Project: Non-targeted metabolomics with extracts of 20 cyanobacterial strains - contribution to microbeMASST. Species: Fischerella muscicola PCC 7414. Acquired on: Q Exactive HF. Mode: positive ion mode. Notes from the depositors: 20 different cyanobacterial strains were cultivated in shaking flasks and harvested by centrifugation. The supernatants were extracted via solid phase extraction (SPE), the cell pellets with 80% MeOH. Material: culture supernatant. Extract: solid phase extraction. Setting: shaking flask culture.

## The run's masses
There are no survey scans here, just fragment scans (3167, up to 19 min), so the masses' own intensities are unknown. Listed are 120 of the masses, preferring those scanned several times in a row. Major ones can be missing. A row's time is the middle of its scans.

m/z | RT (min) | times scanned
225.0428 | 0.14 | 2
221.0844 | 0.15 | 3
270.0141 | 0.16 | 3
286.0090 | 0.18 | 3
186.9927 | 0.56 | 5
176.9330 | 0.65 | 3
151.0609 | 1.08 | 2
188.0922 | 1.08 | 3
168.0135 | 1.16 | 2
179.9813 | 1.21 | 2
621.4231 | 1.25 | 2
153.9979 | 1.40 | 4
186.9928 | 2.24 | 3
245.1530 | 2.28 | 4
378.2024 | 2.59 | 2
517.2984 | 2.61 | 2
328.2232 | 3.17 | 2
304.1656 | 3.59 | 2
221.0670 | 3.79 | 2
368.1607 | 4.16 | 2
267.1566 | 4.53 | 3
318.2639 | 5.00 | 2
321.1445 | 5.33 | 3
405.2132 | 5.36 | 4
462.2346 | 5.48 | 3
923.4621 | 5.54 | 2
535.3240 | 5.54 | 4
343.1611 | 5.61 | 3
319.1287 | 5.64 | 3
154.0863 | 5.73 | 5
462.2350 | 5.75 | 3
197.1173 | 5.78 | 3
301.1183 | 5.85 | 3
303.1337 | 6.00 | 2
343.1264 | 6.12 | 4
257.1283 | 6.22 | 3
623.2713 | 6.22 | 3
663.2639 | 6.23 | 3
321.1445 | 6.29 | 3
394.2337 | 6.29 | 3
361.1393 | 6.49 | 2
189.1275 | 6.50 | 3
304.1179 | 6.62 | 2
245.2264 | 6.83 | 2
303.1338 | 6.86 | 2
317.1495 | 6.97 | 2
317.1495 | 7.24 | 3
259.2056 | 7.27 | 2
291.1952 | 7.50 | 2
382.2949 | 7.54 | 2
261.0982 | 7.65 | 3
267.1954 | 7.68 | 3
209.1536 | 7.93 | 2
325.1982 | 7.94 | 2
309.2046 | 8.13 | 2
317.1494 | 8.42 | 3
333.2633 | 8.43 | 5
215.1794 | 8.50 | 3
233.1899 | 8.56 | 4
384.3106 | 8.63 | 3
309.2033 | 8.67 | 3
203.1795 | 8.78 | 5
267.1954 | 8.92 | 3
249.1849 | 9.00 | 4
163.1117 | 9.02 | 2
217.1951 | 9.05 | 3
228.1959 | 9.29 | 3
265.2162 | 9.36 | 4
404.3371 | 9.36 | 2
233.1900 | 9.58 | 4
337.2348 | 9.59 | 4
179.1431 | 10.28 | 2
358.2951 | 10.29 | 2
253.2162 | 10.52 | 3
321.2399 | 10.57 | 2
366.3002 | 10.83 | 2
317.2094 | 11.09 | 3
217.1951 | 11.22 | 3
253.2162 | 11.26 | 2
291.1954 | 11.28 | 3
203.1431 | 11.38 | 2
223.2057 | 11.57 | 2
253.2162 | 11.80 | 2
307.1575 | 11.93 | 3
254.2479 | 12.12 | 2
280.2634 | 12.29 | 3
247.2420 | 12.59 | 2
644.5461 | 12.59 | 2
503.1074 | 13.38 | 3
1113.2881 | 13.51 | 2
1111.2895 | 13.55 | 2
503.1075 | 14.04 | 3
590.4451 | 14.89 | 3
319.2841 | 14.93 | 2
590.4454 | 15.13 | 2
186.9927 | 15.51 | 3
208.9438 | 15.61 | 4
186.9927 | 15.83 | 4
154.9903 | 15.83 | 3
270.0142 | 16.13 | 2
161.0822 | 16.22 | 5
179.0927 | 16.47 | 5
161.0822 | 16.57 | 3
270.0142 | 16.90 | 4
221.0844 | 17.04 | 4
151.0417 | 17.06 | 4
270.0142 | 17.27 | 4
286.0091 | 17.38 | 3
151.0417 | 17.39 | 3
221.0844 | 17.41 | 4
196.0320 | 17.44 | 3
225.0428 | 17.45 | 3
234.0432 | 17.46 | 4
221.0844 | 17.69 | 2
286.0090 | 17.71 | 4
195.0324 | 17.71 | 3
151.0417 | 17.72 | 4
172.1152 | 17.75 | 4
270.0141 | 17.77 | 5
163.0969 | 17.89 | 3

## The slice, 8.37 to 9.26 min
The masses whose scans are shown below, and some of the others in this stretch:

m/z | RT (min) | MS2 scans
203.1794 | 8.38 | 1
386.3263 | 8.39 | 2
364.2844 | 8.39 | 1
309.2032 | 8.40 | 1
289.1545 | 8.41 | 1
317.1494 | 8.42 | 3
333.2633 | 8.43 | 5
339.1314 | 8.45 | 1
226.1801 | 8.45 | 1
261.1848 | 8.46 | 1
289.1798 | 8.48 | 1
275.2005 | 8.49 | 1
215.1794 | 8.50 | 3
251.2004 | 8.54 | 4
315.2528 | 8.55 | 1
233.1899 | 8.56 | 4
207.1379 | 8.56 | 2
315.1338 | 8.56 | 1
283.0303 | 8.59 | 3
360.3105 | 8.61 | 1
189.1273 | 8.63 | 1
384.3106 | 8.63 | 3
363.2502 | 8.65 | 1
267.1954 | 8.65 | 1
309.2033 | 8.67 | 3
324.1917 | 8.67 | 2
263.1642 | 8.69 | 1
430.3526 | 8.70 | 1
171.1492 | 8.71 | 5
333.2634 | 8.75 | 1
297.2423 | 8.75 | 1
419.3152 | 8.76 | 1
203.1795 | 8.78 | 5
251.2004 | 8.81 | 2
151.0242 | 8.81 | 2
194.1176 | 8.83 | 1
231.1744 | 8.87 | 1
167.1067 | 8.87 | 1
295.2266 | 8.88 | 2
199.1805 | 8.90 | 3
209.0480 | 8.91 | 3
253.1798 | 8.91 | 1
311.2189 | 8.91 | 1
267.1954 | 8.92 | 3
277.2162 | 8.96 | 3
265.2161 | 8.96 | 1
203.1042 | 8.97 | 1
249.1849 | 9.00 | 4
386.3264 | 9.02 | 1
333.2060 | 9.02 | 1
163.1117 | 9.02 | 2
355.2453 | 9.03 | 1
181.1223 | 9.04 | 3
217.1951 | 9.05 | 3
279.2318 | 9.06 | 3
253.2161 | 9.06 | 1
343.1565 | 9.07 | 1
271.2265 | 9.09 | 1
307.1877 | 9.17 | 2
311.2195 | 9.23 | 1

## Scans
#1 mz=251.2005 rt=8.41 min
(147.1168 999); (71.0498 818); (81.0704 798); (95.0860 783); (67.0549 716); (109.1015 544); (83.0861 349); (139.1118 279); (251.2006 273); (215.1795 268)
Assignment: The ion is C16H27O2+.
Fragment ions: m/z 67.0549 C5H7+ | m/z 71.0498 C4H7O+ | m/z 81.0704 C6H9+ | m/z 83.0861 C6H11+ | m/z 95.0860 C7H11+ | m/z 109.1015 C8H13+ | m/z 139.1118 C9H15O+ | m/z 147.1168 C11H15+ | m/z 215.1795 C16H23+ loss of 2 H2O | m/z 251.2006 C16H27O2+ (precursor)

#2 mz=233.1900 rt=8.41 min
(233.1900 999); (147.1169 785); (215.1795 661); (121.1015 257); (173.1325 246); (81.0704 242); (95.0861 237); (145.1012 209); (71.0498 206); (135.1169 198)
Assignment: The ion is C16H25O+.
Fragment ions: m/z 71.0498 C4H7O+ | m/z 81.0704 C6H9+ | m/z 95.0861 C7H11+ | m/z 121.1015 C9H13+ | m/z 135.1169 C10H15+ loss of C6H10O | m/z 145.1012 C11H13+ loss of C5H12O | m/z 147.1169 C11H15+ loss of C5H10O | m/z 173.1325 C13H17+ loss of C3H8O | m/z 215.1795 C16H23+ loss of H2O | m/z 233.1900 C16H25O+ (precursor)

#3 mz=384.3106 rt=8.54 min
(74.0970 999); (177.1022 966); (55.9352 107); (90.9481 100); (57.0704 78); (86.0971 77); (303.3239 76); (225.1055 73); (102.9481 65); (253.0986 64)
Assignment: Ion formula probably C22H42NO4+. This ion alone may not settle the call.

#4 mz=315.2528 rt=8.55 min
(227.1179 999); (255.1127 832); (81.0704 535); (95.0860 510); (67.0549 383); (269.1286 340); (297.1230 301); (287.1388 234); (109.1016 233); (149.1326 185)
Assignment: The ion is C18H35O4+. Some main peaks are unassigned, so the spectrum may be mixed.

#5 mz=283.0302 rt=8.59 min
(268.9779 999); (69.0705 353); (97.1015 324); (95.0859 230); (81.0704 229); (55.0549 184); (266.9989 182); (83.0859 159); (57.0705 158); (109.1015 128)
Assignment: Likely inorganic or metal-containing ion. This scan alone may not settle the call.

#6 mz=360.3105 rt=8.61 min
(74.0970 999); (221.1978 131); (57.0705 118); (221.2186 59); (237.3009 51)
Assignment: Ion formula probably C20H42NO4+.
Fragment ions: m/z 57.0705 C4H9+ | m/z 74.0970 C4H12N+

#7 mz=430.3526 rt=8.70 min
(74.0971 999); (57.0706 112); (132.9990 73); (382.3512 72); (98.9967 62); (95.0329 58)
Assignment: Ion formula probably C24H48NO5+.
Fragment ions: m/z 57.0706 C4H9+ | m/z 74.0971 C4H12N+

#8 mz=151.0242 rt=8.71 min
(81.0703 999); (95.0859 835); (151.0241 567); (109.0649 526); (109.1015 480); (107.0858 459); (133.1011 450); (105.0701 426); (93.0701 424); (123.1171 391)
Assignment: Unknown.

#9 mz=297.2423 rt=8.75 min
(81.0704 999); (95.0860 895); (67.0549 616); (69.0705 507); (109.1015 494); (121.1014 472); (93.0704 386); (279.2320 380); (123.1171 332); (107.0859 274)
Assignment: Tentatively the lipid FA 18:1;O2 (C18H34O4, [M+H-H2O]+).
Fragment ions: m/z 67.0549 C5H7+ | m/z 69.0705 C5H9+ | m/z 81.0704 C6H9+ | m/z 93.0704 C7H9+ | m/z 95.0860 C7H11+ | m/z 107.0859 C8H11+ | m/z 109.1015 C8H13+ | m/z 121.1014 C9H13+ | m/z 123.1171 C9H15+ | m/z 279.2320 C18H31O2+ loss of H2O

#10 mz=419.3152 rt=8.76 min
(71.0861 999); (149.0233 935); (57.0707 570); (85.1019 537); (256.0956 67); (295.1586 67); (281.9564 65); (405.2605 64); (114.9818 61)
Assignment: Low-mass fragments fit 149.0233 C8H5O3+, 85.1019 C6H13+, 71.0861 C5H11+. Possible markers: 149.0233 (phthalate).

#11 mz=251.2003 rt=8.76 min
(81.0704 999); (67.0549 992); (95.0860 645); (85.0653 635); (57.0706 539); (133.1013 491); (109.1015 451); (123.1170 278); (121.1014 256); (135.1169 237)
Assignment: The ion is C16H27O2+.
Fragment ions: m/z 57.0706 C4H9+ | m/z 67.0549 C5H7+ | m/z 81.0704 C6H9+ | m/z 85.0653 C5H9O+ | m/z 95.0860 C7H11+ | m/z 109.1015 C8H13+ | m/z 121.1014 C9H13+ | m/z 123.1170 C9H15+ | m/z 133.1013 C10H13+ | m/z 135.1169 C10H15+

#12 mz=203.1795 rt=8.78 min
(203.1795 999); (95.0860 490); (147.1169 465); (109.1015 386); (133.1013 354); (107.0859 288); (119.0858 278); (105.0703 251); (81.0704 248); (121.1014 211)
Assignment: The ion is C15H23+.
Fragment ions: m/z 81.0704 C6H9+ | m/z 95.0860 C7H11+ | m/z 105.0703 C8H9+ loss of C7H14 | m/z 107.0859 C8H11+ loss of C7H12 | m/z 109.1015 C8H13+ loss of C7H10 | m/z 119.0858 C9H11+ loss of C6H12 | m/z 121.1014 C9H13+ loss of C6H10 | m/z 133.1013 C10H13+ loss of C5H10 | m/z 147.1169 C11H15+ loss of C4H8 | m/z 203.1795 C15H23+ (precursor)

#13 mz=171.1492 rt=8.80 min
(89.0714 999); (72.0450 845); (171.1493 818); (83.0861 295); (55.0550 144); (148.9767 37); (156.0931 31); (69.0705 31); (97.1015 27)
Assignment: Likely formula C9H18N2O ([M+H]+, ion C9H19N2O+).
Fragment ions: m/z 55.0550 C4H7+ | m/z 72.0450 C3H6NO+ loss of C6H13N | m/z 83.0861 C6H11+ loss of C3H8N2O | m/z 89.0714 C3H9N2O+ loss of C6H10 | m/z 171.1493 C9H19N2O+ (precursor)
Structure candidates for C9H18N2O [M+H]+, most likely first: 3-Cyclohexyl-1,1-dimethylurea, CN(C)C(=O)NC1CCCCC1 0.28 | something else 0.72

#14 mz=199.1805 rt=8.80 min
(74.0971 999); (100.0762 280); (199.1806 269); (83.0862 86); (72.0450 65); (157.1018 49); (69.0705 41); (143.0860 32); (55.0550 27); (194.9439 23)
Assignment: Likely formula C11H22N2O ([M+H]+, ion C11H23N2O+). Likely class: Organic carbonic acids and derivatives.
Fragment ions: m/z 69.0705 C5H9+ | m/z 72.0450 C3H6NO+ | m/z 74.0971 C4H12N+ | m/z 83.0862 C6H11+ | m/z 100.0762 C5H10NO+ loss of C6H13N | m/z 199.1806 C11H23N2O+ (precursor)
Structure candidates for C11H22N2O [M+H]+, most likely first: 3-cyclohexyl-1,1-diethylurea, CCN(CC)C(=O)NC1CCCCC1 0.20 | something else 0.80

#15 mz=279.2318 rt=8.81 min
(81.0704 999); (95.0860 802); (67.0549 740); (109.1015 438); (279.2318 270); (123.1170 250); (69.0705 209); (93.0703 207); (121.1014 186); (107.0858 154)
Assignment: The ion is C18H31O2+. Likely class: Fatty Acyls.
Fragment ions: m/z 67.0549 C5H7+ | m/z 69.0705 C5H9+ | m/z 81.0704 C6H9+ | m/z 93.0703 C7H9+ | m/z 95.0860 C7H11+ | m/z 107.0858 C8H11+ | m/z 109.1015 C8H13+ | m/z 121.1014 C9H13+ | m/z 123.1170 C9H15+ | m/z 279.2318 C18H31O2+ (precursor)

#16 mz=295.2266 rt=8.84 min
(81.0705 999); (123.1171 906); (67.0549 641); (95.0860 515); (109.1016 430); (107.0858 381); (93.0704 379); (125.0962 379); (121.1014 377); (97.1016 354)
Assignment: The ion is C18H31O3+.
Fragment ions: m/z 67.0549 C5H7+ | m/z 81.0705 C6H9+ | m/z 93.0704 C7H9+ | m/z 95.0860 C7H11+ | m/z 97.1016 C7H13+ | m/z 107.0858 C8H11+ | m/z 109.1016 C8H13+ | m/z 121.1014 C9H13+ | m/z 123.1171 C9H15+ | m/z 125.0962 C8H13O+

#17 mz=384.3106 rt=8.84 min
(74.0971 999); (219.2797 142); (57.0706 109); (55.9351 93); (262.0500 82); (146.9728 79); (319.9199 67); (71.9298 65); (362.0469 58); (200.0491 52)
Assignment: The ion is C22H42NO4+. This ion alone may not settle the call.
Fragment ions: m/z 57.0706 C4H9+ | m/z 74.0971 C4H12N+

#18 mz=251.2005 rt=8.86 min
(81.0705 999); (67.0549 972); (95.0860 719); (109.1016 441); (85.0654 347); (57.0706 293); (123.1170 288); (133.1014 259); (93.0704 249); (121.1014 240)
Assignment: The ion is C16H27O2+. Likely class: Fatty Acyls.
Fragment ions: m/z 57.0706 C4H9+ | m/z 67.0549 C5H7+ | m/z 81.0705 C6H9+ | m/z 85.0654 C5H9O+ | m/z 93.0704 C7H9+ | m/z 95.0860 C7H11+ | m/z 109.1016 C8H13+ | m/z 121.1014 C9H13+ | m/z 123.1170 C9H15+ | m/z 133.1014 C10H13+

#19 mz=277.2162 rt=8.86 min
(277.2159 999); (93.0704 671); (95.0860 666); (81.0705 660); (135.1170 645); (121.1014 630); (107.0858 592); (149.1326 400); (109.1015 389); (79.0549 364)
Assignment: The ion is C18H29O2+.
Fragment ions: m/z 79.0549 C6H7+ | m/z 81.0705 C6H9+ | m/z 93.0704 C7H9+ | m/z 95.0860 C7H11+ | m/z 107.0858 C8H11+ | m/z 109.1015 C8H13+ | m/z 121.1014 C9H13+ | m/z 135.1170 C10H15+ | m/z 149.1326 C11H17+ | m/z 277.2159 C18H29O2+ (precursor)

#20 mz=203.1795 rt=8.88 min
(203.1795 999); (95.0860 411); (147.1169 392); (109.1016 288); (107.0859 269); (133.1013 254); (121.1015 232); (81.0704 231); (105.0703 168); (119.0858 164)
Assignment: The ion is C15H23+.
Fragment ions: m/z 81.0704 C6H9+ | m/z 95.0860 C7H11+ | m/z 105.0703 C8H9+ loss of C7H14 | m/z 107.0859 C8H11+ loss of C7H12 | m/z 109.1016 C8H13+ loss of C7H10 | m/z 119.0858 C9H11+ loss of C6H12 | m/z 121.1015 C9H13+ loss of C6H10 | m/z 133.1013 C10H13+ loss of C5H10 | m/z 147.1169 C11H15+ loss of C4H8 | m/z 203.1795 C15H23+ (precursor)

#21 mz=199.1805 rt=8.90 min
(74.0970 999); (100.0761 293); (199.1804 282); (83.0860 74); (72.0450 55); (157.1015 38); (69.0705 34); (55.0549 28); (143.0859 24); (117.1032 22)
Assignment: Likely formula C11H22N2O ([M+H]+, ion C11H23N2O+). Likely class: Organic carbonic acids and derivatives.
Fragment ions: m/z 72.0450 C3H6NO+ | m/z 74.0970 C4H12N+ | m/z 83.0860 C6H11+ | m/z 100.0761 C5H10NO+ loss of C6H13N | m/z 199.1804 C11H23N2O+ (precursor)
Structure candidates for C11H22N2O [M+H]+, most likely first: 3-cyclohexyl-1,1-diethylurea, CCN(CC)C(=O)NC1CCCCC1 0.20 | something else 0.80

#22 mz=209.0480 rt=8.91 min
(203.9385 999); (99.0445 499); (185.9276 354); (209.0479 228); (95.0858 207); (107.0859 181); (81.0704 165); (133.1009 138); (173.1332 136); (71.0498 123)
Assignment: Likely inorganic or metal-containing ion. This scan alone may not settle the call.

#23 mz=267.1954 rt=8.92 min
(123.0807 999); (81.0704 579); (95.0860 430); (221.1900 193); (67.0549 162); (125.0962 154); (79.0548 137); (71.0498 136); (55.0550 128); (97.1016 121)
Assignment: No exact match. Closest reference: FA 18:3;O ([M+H]+ 295.2268), shifted by -28.0313 (-C2H4). Ion C16H27O3+, neutral C16H26O3. The link is tentative.
Fragment ions: m/z 55.0550 C4H7+ | m/z 67.0549 C5H7+ | m/z 71.0498 C4H7O+ | m/z 79.0548 C6H7+ | m/z 81.0704 C6H9+ | m/z 95.0860 C7H11+ | m/z 97.1016 C7H13+ | m/z 123.0807 C8H11O+ | m/z 125.0962 C8H13O+

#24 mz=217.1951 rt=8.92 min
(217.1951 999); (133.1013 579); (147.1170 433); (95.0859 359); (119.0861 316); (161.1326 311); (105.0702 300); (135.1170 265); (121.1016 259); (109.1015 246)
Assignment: The ion is C16H25+.
Fragment ions: m/z 95.0859 C7H11+ | m/z 105.0702 C8H9+ | m/z 109.1015 C8H13+ | m/z 119.0861 C9H11+ loss of C7H14 | m/z 121.1016 C9H13+ loss of C7H12 | m/z 133.1013 C10H13+ loss of C6H12 | m/z 135.1170 C10H15+ loss of C6H10 | m/z 147.1170 C11H15+ loss of C5H10 | m/z 161.1326 C12H17+ loss of C4H8 | m/z 217.1951 C16H25+ (precursor)

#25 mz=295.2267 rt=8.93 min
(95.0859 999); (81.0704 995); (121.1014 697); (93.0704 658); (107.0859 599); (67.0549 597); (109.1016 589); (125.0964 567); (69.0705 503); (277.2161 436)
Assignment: The ion is C18H31O3+.
Fragment ions: m/z 67.0549 C5H7+ | m/z 69.0705 C5H9+ | m/z 81.0704 C6H9+ | m/z 93.0704 C7H9+ | m/z 95.0859 C7H11+ | m/z 107.0859 C8H11+ | m/z 109.1016 C8H13+ | m/z 121.1014 C9H13+ | m/z 125.0964 C8H13O+ | m/z 277.2161 C18H29O2+ loss of H2O

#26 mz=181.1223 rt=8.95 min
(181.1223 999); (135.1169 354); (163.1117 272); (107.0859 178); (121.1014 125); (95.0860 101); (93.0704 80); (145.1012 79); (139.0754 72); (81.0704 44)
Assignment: C11H16O2, seen as [M+H]+. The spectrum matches Dihydroactinidiolide, CC1(C)CCCC2(C)OC(=O)C=C12 (MSI level 2). Class: Organoheterocyclic compounds / Benzofurans.
Fragment ions: m/z 81.0704 C6H9+ | m/z 93.0704 C7H9+ loss of C4H8O2 | m/z 95.0860 C7H11+ loss of C4H6O2 | m/z 107.0859 C8H11+ loss of C3H6O2 | m/z 121.1014 C9H13+ loss of C2H4O2 | m/z 135.1169 C10H15+ loss of CH2O2 | m/z 139.0754 C8H11O2+ loss of C3H6 | m/z 145.1012 C11H13+ loss of 2 H2O | m/z 163.1117 C11H15O+ loss of H2O | m/z 181.1223 C11H17O2+ (precursor)

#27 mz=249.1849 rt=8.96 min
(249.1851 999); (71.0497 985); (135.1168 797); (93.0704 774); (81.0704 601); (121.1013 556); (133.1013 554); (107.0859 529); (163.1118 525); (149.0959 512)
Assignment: Appears at about the same time as scan 23, and the two masses fit one molecule, C16H26O3, as [M+H]+ there and [M+H-H2O]+ here. The ion is then C16H25O2+.
Fragment ions: m/z 71.0497 C4H7O+ | m/z 81.0704 C6H9+ | m/z 93.0704 C7H9+ | m/z 107.0859 C8H11+ | m/z 121.1013 C9H13+ | m/z 133.1013 C10H13+ | m/z 135.1168 C10H15+ | m/z 149.0959 C10H13O+ | m/z 163.1118 C11H15O+ loss of C5H10O | m/z 249.1851 C16H25O2+ (precursor)

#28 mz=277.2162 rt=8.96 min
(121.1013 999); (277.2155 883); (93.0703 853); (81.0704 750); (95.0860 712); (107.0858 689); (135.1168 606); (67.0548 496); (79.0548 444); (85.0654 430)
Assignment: The ion is C18H29O2+.
Fragment ions: m/z 67.0548 C5H7+ | m/z 79.0548 C6H7+ | m/z 81.0704 C6H9+ | m/z 85.0654 C5H9O+ | m/z 93.0703 C7H9+ | m/z 95.0860 C7H11+ | m/z 107.0858 C8H11+ | m/z 121.1013 C9H13+ | m/z 135.1168 C10H15+ | m/z 277.2155 C18H29O2+ (precursor)

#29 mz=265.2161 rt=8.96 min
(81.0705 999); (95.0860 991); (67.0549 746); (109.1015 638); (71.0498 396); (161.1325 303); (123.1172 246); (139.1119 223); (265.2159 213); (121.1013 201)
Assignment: The ion is C17H29O2+. Likely class: Fatty Acyls.
Fragment ions: m/z 67.0549 C5H7+ | m/z 71.0498 C4H7O+ | m/z 81.0705 C6H9+ | m/z 95.0860 C7H11+ | m/z 109.1015 C8H13+ | m/z 121.1013 C9H13+ | m/z 123.1172 C9H15+ | m/z 139.1119 C9H15O+ | m/z 161.1325 C12H17+ | m/z 265.2159 C17H29O2+ (precursor)

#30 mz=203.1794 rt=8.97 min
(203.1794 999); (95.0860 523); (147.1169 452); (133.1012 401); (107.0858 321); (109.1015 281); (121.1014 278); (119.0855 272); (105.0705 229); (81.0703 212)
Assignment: The ion is C15H23+.
Fragment ions: m/z 81.0703 C6H9+ | m/z 95.0860 C7H11+ | m/z 105.0705 C8H9+ loss of C7H14 | m/z 107.0858 C8H11+ loss of C7H12 | m/z 109.1015 C8H13+ loss of C7H10 | m/z 119.0855 C9H11+ loss of C6H12 | m/z 121.1014 C9H13+ loss of C6H10 | m/z 133.1012 C10H13+ loss of C5H10 | m/z 147.1169 C11H15+ loss of C4H8 | m/z 203.1794 C15H23+ (precursor)

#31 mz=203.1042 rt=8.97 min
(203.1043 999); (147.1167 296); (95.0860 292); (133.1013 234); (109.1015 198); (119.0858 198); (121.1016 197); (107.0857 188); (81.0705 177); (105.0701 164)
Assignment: The ion is C11H16NaO2+.
Fragment ions: m/z 81.0705 C6H9+ | m/z 95.0860 C7H11+ | m/z 105.0701 C8H9+ loss of C3H7NaO2 | m/z 107.0857 C8H11+ loss of C3H5NaO2 | m/z 109.1015 C8H13+ loss of C3H3NaO2 | m/z 119.0858 C9H11+ loss of C2H5NaO2 | m/z 121.1016 C9H13+ loss of C2H3NaO2 | m/z 133.1013 C10H13+ loss of CH3NaO2 | m/z 203.1043 C11H16NaO2+ (precursor)

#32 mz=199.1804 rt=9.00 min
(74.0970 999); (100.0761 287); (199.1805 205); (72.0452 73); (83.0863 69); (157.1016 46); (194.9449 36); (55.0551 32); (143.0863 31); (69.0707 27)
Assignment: Likely formula C11H22N2O ([M+H]+, ion C11H23N2O+). Likely class: Organic carbonic acids and derivatives.
Fragment ions: m/z 72.0452 C3H6NO+ | m/z 74.0970 C4H12N+ | m/z 83.0863 C6H11+ | m/z 100.0761 C5H10NO+ loss of C6H13N | m/z 199.1805 C11H23N2O+ (precursor)
Structure candidates for C11H22N2O [M+H]+, most likely first: 3-cyclohexyl-1,1-diethylurea, CCN(CC)C(=O)NC1CCCCC1 0.20 | something else 0.80

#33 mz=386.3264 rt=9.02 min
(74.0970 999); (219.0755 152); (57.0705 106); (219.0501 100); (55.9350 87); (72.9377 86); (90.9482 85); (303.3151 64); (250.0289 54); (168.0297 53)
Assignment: The ion is C22H44NO4+.
Fragment ions: m/z 57.0705 C4H9+ | m/z 74.0970 C4H12N+

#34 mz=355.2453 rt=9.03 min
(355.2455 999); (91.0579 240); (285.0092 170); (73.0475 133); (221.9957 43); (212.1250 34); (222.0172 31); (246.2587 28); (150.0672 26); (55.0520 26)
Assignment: Likely siloxane background ion.

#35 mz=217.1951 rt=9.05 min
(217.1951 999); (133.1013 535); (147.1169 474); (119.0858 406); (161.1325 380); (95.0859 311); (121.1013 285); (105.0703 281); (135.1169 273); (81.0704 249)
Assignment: The ion is C16H25+.
Fragment ions: m/z 81.0704 C6H9+ | m/z 95.0859 C7H11+ | m/z 105.0703 C8H9+ | m/z 119.0858 C9H11+ loss of C7H14 | m/z 121.1013 C9H13+ loss of C7H12 | m/z 133.1013 C10H13+ loss of C6H12 | m/z 135.1169 C10H15+ loss of C6H10 | m/z 147.1169 C11H15+ loss of C5H10 | m/z 161.1325 C12H17+ loss of C4H8 | m/z 217.1951 C16H25+ (precursor)

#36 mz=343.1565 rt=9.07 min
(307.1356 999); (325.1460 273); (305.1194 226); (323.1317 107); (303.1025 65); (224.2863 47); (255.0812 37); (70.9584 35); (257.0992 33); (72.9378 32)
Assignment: Losses from the precursor: H2O to 325.1460, 2 H2O to 307.1356.

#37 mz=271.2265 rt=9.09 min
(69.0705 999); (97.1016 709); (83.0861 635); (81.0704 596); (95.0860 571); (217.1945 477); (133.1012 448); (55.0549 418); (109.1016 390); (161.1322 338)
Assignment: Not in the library, but it fragments like 16-hydroxypalmitic acid (O=C(O)CCCCCCCCCCCCCCCO) offset by -2.0157 = -H2. Ion C16H31O3+, neutral C16H30O3. Likely change: two fewer hydrogens (one more ring or double bond). The scaffold is a hypothesis.
Fragment ions: m/z 55.0549 C4H7+ | m/z 69.0705 C5H9+ | m/z 81.0704 C6H9+ | m/z 83.0861 C6H11+ | m/z 95.0860 C7H11+ | m/z 97.1016 C7H13+ | m/z 109.1016 C8H13+ | m/z 133.1012 C10H13+

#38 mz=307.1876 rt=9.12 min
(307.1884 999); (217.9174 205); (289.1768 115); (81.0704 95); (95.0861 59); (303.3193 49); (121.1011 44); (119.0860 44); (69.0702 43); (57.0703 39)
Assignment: Losses from the precursor: H2O to 289.1768. Low-mass fragments fit 121.1011 C9H13+, 95.0861 C7H11+, 81.0704 C6H9+, 69.0702 C5H9+, 57.0703 C4H9+.

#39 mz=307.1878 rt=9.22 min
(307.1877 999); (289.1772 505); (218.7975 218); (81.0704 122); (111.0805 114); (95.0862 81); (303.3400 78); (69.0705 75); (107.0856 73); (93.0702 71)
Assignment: Ion formula probably C16H28NaO4+.
Fragment ions: m/z 69.0705 C5H9+ | m/z 81.0704 C6H9+ | m/z 93.0702 C7H9+ | m/z 95.0862 C7H11+ | m/z 107.0856 C8H11+ | m/z 111.0805 C7H11O+ | m/z 289.1772 C16H26NaO3+ loss of H2O | m/z 307.1877 C16H28NaO4+ (precursor)

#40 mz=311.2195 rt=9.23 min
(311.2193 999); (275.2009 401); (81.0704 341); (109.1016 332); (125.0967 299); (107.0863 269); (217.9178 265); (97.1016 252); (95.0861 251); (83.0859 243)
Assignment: Ion formula probably C16H32NaO4+. This spectrum alone may not be enough to confirm it.
Fragment ions: m/z 81.0704 C6H9+ | m/z 83.0859 C6H11+ | m/z 95.0861 C7H11+ | m/z 97.1016 C7H13+ | m/z 107.0863 C8H11+ | m/z 109.1016 C8H13+ | m/z 125.0967 C8H13O+ | m/z 311.2193 C16H32NaO4+ (precursor)

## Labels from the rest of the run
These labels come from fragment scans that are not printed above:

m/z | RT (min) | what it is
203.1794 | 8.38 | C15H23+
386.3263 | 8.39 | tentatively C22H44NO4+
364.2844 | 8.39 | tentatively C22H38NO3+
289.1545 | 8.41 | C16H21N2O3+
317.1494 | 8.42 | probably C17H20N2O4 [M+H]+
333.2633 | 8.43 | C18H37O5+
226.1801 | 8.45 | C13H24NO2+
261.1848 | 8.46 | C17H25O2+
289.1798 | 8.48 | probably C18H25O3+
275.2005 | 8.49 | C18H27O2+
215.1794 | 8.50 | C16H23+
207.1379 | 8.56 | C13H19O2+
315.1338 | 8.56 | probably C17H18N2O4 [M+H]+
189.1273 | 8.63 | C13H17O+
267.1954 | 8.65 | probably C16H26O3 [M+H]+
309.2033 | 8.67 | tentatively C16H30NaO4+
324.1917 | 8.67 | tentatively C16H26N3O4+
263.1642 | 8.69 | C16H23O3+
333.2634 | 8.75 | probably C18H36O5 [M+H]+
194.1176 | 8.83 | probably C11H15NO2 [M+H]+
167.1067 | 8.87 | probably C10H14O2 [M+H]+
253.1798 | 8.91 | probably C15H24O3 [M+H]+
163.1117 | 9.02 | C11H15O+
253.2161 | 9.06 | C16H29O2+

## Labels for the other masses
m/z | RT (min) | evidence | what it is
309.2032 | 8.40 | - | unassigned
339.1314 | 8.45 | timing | probably [M+Na]+ of the molecule that gives 317.1494 (C17H20N2O4)
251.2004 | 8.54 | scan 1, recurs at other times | C16H27O2+ (perhaps background, or a peak's tail)
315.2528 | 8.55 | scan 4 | probably C18H35O4+ (the spectrum may be mixed)
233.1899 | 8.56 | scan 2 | C16H25O+
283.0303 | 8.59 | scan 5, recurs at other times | probably an inorganic or metal-containing ion (perhaps background, or a peak's tail)
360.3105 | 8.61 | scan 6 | tentatively C20H42NO4+
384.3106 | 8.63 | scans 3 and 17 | tentatively C22H42NO4+
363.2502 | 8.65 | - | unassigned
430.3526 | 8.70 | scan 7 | tentatively C24H48NO5+
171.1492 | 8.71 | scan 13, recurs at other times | probably C9H18N2O [M+H]+ (perhaps background, or a peak's tail)
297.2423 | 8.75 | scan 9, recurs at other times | tentatively FA 18:1;O2, C18H34O4 [M+H-H2O]+ (perhaps background, or a peak's tail)
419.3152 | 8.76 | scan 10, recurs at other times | unassigned (perhaps background, or a peak's tail)
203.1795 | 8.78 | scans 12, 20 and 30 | C15H23+
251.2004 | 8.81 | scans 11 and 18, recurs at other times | C16H27O2+ (perhaps background, or a peak's tail)
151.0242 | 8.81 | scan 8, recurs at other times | unassigned (perhaps background, or a peak's tail)
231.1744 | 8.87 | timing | probably [M+H-2H2O]+ of the molecule that gives 267.1954 (C16H26O3)
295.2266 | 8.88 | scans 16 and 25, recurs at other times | C18H31O3+ (perhaps background, or a peak's tail)
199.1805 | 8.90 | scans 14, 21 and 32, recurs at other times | probably C11H22N2O [M+H]+ (perhaps background, or a peak's tail)
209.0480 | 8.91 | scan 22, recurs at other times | probably an inorganic or metal-containing ion (perhaps background, or a peak's tail)
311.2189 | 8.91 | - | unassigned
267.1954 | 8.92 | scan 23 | probably C16H26O3 [M+H]+
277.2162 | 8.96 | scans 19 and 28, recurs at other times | C18H29O2+ (perhaps background, or a peak's tail)
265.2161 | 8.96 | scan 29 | C17H29O2+
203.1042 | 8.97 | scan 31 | C11H16NaO2+
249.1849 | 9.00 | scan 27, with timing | probably [M+H-H2O]+ of the molecule that gives 267.1954 (C16H26O3)
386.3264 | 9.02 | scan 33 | C22H44NO4+
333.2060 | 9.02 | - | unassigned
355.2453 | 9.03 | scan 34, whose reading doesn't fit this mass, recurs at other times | unassigned (perhaps background, or a peak's tail)
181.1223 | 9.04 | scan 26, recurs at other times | putatively Dihydroactinidiolide, C11H16O2 [M+H]+ (perhaps background, or a peak's tail)
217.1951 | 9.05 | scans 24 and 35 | C16H25+
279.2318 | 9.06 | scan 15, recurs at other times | C18H31O2+ (perhaps background, or a peak's tail)
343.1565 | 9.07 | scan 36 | unassigned
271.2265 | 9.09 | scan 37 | C16H31O3+
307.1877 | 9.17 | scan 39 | tentatively C16H28NaO4+
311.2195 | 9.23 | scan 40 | tentatively C16H32NaO4+

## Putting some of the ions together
- At 8.42 min, 2 masses probably come from one molecule, C17H20N2O4: 317.1494 [M+H]+ and 339.1314 [M+Na]+.
- At 8.92 min, 3 masses probably come from one molecule, C16H26O3: 267.1954 [M+H]+, 249.1849 [M+H-H2O]+ and 231.1744 [M+H-2H2O]+.